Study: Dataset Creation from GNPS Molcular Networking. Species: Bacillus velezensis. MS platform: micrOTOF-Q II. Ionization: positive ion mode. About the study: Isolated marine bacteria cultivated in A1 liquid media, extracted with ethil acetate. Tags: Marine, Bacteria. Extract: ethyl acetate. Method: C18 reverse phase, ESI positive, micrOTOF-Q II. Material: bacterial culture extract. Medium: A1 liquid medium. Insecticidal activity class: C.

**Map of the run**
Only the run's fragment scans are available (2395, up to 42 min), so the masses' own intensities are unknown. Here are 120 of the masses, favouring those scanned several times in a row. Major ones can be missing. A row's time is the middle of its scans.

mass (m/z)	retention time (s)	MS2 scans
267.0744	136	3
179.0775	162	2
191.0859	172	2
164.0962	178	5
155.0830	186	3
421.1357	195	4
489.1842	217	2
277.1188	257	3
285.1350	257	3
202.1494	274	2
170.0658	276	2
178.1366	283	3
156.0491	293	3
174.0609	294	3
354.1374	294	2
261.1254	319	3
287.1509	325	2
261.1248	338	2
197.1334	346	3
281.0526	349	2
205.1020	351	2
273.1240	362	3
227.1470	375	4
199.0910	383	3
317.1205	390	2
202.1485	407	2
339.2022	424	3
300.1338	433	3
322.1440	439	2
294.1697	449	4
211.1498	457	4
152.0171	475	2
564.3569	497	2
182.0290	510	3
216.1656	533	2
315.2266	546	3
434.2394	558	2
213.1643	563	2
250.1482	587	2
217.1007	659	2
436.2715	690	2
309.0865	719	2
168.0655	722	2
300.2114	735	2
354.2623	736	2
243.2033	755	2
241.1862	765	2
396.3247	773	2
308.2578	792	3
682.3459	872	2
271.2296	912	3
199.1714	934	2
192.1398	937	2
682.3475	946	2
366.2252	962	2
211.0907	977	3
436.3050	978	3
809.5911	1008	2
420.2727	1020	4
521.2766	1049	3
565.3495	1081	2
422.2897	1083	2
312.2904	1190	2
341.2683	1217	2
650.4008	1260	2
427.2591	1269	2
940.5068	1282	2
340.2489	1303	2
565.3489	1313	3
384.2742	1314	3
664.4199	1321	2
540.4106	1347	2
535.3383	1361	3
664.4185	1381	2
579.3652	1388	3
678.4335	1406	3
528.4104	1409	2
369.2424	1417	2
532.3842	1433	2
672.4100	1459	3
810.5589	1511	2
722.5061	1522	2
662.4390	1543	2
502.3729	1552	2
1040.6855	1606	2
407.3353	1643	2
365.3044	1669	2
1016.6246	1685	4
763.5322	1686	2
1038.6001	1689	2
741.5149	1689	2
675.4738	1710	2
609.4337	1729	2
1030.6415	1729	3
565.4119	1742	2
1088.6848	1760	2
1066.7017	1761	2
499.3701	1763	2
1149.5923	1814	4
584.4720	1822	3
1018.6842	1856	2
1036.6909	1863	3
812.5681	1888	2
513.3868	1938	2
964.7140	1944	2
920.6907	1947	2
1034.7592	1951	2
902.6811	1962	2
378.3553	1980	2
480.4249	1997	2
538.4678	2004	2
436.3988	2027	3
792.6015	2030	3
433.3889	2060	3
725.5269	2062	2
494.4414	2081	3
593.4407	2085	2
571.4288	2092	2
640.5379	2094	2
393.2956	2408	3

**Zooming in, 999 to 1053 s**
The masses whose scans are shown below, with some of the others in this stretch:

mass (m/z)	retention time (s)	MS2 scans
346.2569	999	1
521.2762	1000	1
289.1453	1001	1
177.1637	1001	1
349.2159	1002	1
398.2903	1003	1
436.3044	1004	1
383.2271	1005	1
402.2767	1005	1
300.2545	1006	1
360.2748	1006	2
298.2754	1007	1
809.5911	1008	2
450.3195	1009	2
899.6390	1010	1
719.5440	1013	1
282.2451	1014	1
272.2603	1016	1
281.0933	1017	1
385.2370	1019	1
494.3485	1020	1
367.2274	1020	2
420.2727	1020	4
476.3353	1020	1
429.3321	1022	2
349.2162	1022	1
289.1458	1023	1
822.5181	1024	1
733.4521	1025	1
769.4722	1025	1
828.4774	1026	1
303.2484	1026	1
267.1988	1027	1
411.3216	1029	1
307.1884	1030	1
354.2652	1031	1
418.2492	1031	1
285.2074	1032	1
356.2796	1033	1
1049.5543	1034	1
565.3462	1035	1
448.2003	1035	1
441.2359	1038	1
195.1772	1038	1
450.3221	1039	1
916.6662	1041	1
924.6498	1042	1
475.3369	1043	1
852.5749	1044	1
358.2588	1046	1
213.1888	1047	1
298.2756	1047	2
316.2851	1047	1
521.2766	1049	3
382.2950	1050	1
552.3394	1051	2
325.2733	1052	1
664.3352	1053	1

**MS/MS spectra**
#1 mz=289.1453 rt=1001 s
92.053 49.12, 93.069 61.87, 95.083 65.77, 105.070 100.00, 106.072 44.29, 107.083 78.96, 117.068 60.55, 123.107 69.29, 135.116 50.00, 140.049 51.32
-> Tentative composition C17H21O4+. Some main peaks are unassigned, so the spectrum may be mixed.

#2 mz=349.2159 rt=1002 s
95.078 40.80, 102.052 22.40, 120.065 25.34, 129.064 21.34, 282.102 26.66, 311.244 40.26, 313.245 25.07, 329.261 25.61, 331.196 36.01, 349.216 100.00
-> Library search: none. Formula: undetermined. Low-mass fragments fit 120.065 C4H10NO3+.

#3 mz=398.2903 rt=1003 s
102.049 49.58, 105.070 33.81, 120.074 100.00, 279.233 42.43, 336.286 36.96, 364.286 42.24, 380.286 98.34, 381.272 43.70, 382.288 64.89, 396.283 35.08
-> Ion formula C22H40NO5+; adduct and structure open. A better scan would help confirm this. Some main peaks are unassigned, so the spectrum may be mixed.

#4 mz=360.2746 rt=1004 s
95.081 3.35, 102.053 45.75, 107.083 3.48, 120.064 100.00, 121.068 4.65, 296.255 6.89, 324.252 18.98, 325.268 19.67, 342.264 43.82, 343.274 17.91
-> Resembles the [M+H]+ spectrum of Thr-C15:0 (CCCCCCCCCCCCCCC(=O)NC(C(=O)O)C(C)O, m/z 344.2795); the precursor differs by +O. Ion C19H38NO5+, neutral C19H37NO5. Most simply an extra oxygen (hydroxylated or oxidized form), position undetermined. Treat the relationship as a lead only.

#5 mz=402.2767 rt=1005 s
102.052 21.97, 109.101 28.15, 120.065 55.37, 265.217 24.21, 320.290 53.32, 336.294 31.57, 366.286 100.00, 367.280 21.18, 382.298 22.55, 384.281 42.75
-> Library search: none. Formula: undetermined. Low-mass fragments fit 120.065 C4H10NO3+, 109.101 C8H13+.

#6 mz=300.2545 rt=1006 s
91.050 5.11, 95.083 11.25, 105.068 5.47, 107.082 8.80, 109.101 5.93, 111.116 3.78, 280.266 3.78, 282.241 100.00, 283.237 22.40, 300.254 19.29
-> C17H34NO3+; most likely C17H33NO3 as [M+H]+. No structure assigned. (p = 0.82)

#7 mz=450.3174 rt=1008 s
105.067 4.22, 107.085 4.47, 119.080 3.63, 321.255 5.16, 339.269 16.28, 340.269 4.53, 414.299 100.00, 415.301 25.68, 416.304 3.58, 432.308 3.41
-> [M+H]+, C26H43NO5, CC(CCC(=O)NCC(=O)O)C1CCC2C3CCC4CC(O)CCC4(C)C3CC(O)C12C, glycodeoxycholic acid [level 2] The isomer Glycohyodeoxycholic acid (CC(CCC(=O)NCC(=O)O)C1CCC2C3CC(O)C4CC(O)CCC4(C)C3CCC12C) fits about as well. Compound class: Steroids and steroid derivatives.

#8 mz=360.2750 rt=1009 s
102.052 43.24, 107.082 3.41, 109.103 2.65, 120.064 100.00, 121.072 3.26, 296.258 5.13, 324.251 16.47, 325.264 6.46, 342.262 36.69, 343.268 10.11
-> C19H38NO5+; most likely C19H37NO5 as [M+H]+. No structure assigned. (p = 0.98).
Ranked candidates for C19H37NO5 [M+H]+: CC(O)C(NC(=O)CCCCCCCCCCCCCCO)C(=O)O (in silico) (0.09); CCCCCCCCCCCCC(O)CC(=O)NC(C(=O)O)C(C)O (in silico) (0.05); 4-hydroxy-2-(3-hydroxypentadecanoylamino)butanoic acid, CCCCCCCCCCCCC(O)CC(=O)NC(CCO)C(=O)O (in silico) (0.03); not listed (0.83)

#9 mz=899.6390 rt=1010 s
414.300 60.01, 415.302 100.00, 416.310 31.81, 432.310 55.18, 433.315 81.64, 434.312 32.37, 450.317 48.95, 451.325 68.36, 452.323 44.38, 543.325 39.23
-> Ion formula C52H87N2O10+; adduct and structure open. (p = 1.00) Likely class: Steroids and steroid derivatives.

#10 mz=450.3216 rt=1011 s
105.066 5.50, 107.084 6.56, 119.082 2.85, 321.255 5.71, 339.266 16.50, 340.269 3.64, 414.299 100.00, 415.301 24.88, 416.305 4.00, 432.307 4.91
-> C26H43NO5, seen as [M+H]+. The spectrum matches glycodeoxycholic acid, CC(CCC(=O)NCC(=O)O)C1CCC2C3CCC4CC(O)CCC4(C)C3CC(O)C12C (MSI level 2). Ambiguous: Glycohyodeoxycholic acid (CC(CCC(=O)NCC(=O)O)C1CCC2C3CC(O)C4CC(O)CCC4(C)C3CCC12C) fits too. Class: Lipids and lipid-like molecules / Steroids and steroid derivatives.

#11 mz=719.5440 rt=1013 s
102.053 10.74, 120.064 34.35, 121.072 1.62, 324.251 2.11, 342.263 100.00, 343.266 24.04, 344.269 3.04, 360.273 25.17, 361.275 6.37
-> Tentative composition C38H75N2O10+. (p = 0.85) Likely class: Carboxylic acids and derivatives. This ion alone may not settle the call.

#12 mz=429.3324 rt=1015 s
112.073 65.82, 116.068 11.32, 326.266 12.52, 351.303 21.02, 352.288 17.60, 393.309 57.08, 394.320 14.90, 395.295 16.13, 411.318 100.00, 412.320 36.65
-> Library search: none. Formula: undetermined. Precursor loses H2O to 411.318, 2 H2O to 393.309. Low-mass fragments fit 116.068 C5H10NO2+.

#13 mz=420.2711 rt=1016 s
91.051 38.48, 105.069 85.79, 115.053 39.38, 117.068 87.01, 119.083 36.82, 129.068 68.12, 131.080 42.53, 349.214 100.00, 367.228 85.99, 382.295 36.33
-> Ion formula C24H38NO5+; adduct and structure open. (p = 0.99)

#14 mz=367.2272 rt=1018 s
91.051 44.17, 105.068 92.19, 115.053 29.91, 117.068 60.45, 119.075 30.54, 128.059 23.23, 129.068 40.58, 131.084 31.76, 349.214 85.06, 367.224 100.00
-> Ion formula C24H31O3+; adduct and structure open. (p = 0.98)

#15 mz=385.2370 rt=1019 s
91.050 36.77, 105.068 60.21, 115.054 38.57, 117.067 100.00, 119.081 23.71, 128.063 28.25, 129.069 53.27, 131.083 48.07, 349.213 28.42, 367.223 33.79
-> Ion formula C24H33O4+; adduct and structure open. (p = 0.97)

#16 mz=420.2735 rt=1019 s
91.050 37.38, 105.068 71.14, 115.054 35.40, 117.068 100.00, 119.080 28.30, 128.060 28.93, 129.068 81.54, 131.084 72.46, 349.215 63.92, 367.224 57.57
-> C24H38NO5+; most likely C24H34O5 as [M+NH4]+. No structure assigned. (p = 0.95)

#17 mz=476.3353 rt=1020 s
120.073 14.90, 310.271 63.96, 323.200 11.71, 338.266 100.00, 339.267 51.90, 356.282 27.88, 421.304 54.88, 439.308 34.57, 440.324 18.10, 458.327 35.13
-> Ion formula C28H46NO5+; adduct and structure open. This ion alone may not settle the call. (p = 0.92)

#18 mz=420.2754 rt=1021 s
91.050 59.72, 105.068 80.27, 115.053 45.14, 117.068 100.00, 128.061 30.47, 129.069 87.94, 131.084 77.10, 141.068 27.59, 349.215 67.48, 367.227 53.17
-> C24H38NO5+; most likely C24H34O5 as [M+NH4]+. No structure assigned. (p = 0.95)

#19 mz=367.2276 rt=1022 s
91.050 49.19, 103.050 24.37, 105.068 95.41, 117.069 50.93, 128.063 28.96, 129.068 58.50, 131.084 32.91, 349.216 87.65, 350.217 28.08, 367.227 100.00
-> Ion formula C24H31O3+; adduct and structure open. (p = 0.98)

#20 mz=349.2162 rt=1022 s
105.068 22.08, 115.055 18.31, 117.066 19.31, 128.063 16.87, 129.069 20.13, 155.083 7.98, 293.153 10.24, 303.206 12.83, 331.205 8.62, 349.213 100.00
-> Tentative composition C24H29O2+. Possibly formed in the source.

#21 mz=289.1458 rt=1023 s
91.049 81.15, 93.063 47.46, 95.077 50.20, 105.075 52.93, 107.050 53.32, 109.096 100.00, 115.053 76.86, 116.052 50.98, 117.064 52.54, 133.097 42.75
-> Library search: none. Formula: undetermined. Low-mass fragments fit 117.064 C4H9N2O2+.

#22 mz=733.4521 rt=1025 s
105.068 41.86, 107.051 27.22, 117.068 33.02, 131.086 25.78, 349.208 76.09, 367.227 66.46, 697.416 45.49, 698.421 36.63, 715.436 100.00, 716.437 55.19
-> The ion at 367.227 would be the monomer if this is a proton-bound dimer. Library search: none. Formula: undetermined. Precursor loses H2O to 715.436.

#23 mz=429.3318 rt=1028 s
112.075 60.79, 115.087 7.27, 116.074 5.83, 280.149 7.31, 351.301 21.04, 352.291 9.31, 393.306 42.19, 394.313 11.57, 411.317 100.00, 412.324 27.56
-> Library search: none. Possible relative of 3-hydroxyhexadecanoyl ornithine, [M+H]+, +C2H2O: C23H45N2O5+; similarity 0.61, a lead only. Formula: undetermined. Precursor loses H2O to 411.317, 2 H2O to 393.306. Low-mass fragments fit 115.087 C5H11N2O+.

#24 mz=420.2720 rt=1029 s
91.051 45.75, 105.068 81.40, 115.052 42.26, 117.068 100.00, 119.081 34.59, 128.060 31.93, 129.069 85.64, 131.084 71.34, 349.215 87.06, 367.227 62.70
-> C24H38NO5+; most likely C24H34O5 as [M+NH4]+. No structure assigned. (p = 0.95)

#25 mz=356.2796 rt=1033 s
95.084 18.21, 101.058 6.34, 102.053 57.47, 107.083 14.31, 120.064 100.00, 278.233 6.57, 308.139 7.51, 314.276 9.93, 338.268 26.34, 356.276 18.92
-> C20H38NO4+; most likely C20H37NO4 as [M+H]+. No structure assigned. (p = 0.88) Likely class: Carboxylic acids and derivatives.

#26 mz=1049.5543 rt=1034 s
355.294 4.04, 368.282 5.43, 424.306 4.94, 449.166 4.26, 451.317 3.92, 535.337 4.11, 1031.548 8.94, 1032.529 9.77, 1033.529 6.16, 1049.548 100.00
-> Tentative composition C48H77N10O16+. (p = 0.58).
Ranked candidates for C48H76N10O16 [M+H]+: Bacillopeptin C, CC(C)CCCCCCCCCCC1CC(=O)NC(CC(N)=O)C(=O)NC(Cc2ccc(O)cc2)C(=O)NC(CC(N)=O)C(=O)NC(CO)C(=O)NC(CCC(=O)O)C(=O)NC(CO)C(=O)NC(C(C)O)C(=O)N1 (0.29); not listed (0.71)

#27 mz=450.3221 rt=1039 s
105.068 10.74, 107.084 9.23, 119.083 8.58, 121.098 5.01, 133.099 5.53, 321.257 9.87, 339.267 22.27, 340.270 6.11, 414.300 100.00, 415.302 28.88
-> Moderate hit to glycodeoxycholic acid, CC(CCC(=O)NCC(=O)O)C1CCC2C3CCC4CC(O)CCC4(C)C3CC(O)C12C; C26H43NO5 as [M+H]+. The formula is firmer than the structure. The spectrum does not separate it from Glycohyodeoxycholic acid (CC(CCC(=O)NCC(=O)O)C1CCC2C3CC(O)C4CC(O)CCC4(C)C3CCC12C). Class: Steroids and steroid derivatives.

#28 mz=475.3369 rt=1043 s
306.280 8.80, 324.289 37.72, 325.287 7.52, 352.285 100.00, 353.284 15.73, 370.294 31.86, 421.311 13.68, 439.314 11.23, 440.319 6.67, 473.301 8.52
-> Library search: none. Formula: undetermined. Precursor loses 2 H2O to 439.314.

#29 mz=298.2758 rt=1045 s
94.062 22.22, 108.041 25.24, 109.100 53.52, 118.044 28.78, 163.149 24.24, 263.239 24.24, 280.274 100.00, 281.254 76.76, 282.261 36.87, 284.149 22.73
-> Tentative composition C18H36NO2+. This ion alone may not settle the call. Some main peaks are unassigned, so the spectrum may be mixed.

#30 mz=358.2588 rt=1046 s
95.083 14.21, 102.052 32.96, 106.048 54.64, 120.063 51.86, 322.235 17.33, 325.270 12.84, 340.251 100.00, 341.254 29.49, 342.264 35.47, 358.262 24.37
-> Tentative composition C19H36NO5+.

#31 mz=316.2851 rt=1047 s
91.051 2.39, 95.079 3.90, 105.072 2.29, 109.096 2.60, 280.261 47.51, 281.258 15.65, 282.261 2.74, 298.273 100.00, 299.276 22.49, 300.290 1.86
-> C18H38NO3+; most likely C18H37NO3 as [M+H]+. No structure assigned. (p = 0.92)

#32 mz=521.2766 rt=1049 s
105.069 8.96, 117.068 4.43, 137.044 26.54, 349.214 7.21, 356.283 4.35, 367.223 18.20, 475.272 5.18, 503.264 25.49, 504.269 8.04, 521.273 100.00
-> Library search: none. Ranked ion formulas (unconfirmed): C29H37N4O5+, score 0.29. Precursor loses H2O to 503.264, CH2O2 to 475.272.

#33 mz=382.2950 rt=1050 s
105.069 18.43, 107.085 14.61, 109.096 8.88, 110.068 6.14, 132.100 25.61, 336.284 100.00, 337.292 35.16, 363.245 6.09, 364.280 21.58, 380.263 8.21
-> Tentative composition C22H40NO4+.

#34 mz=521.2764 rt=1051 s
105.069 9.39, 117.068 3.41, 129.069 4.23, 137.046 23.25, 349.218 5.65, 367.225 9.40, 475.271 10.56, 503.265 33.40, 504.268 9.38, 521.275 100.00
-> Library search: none. Ranked ion formulas (unconfirmed): C29H37N4O5+, score 0.14; C32H38N2NaO3+, score 0.09. Precursor loses H2O to 503.265, CH2O2 to 475.271.

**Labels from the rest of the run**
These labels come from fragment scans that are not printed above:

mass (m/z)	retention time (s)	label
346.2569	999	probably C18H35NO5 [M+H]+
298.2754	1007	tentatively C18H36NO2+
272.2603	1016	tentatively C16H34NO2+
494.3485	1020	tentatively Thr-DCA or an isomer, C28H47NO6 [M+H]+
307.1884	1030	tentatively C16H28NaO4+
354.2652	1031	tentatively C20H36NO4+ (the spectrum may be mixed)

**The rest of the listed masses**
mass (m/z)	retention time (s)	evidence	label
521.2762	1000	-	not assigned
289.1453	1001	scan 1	tentatively C17H21O4+ (the spectrum may be mixed)
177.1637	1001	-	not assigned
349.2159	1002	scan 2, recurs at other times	not assigned (perhaps background, or a peak's tail)
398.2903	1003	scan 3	probably C22H40NO5+ (the spectrum may be mixed)
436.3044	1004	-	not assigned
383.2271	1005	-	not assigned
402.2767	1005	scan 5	not assigned
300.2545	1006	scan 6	probably C17H33NO3 [M+H]+
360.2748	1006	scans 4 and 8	probably C19H37NO5 [M+H]+
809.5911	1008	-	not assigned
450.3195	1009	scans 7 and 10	putatively glycodeoxycholic acid or an isomer, C26H43NO5 [M+H]+
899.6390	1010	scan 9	C52H87N2O10+
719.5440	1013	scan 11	tentatively C38H75N2O10+
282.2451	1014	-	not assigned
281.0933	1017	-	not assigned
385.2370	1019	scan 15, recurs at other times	C24H33O4+ (perhaps background, or a peak's tail)
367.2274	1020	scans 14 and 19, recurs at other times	C24H31O3+ (perhaps background, or a peak's tail)
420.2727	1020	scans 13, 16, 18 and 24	probably C24H34O5 [M+NH4]+
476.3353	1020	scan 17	probably C28H46NO5+
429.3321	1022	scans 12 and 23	not assigned
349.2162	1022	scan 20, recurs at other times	tentatively C24H29O2+ (perhaps background, or a peak's tail)
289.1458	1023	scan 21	not assigned
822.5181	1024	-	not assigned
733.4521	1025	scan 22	not assigned
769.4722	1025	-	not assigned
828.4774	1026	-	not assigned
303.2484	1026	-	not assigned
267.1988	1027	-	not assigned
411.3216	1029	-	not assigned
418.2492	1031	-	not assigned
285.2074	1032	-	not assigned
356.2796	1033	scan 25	probably C20H37NO4 [M+H]+
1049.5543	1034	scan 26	tentatively C48H77N10O16+
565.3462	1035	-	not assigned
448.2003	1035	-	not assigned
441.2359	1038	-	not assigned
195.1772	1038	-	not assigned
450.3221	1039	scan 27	tentatively glycodeoxycholic acid or an isomer, C26H43NO5 [M+H]+
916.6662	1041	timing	probably [2M+NH4]+ of the molecule that gives 450.3221 (tentatively glycodeoxycholic acid or an isomer)
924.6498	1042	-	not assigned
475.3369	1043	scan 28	not assigned
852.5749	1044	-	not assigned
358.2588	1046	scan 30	tentatively C19H36NO5+
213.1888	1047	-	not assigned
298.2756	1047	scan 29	tentatively C18H36NO2+ (the spectrum may be mixed)
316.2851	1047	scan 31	probably C18H37NO3 [M+H]+
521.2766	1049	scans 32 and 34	not assigned
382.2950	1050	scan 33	tentatively C22H40NO4+
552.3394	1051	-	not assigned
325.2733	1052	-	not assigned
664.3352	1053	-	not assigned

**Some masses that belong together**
- At 1039 s, 2 masses probably come from one molecule, tentatively glycodeoxycholic acid or an isomer (C26H43NO5): 450.3221 [M+H]+ and 916.6662 [2M+NH4]+.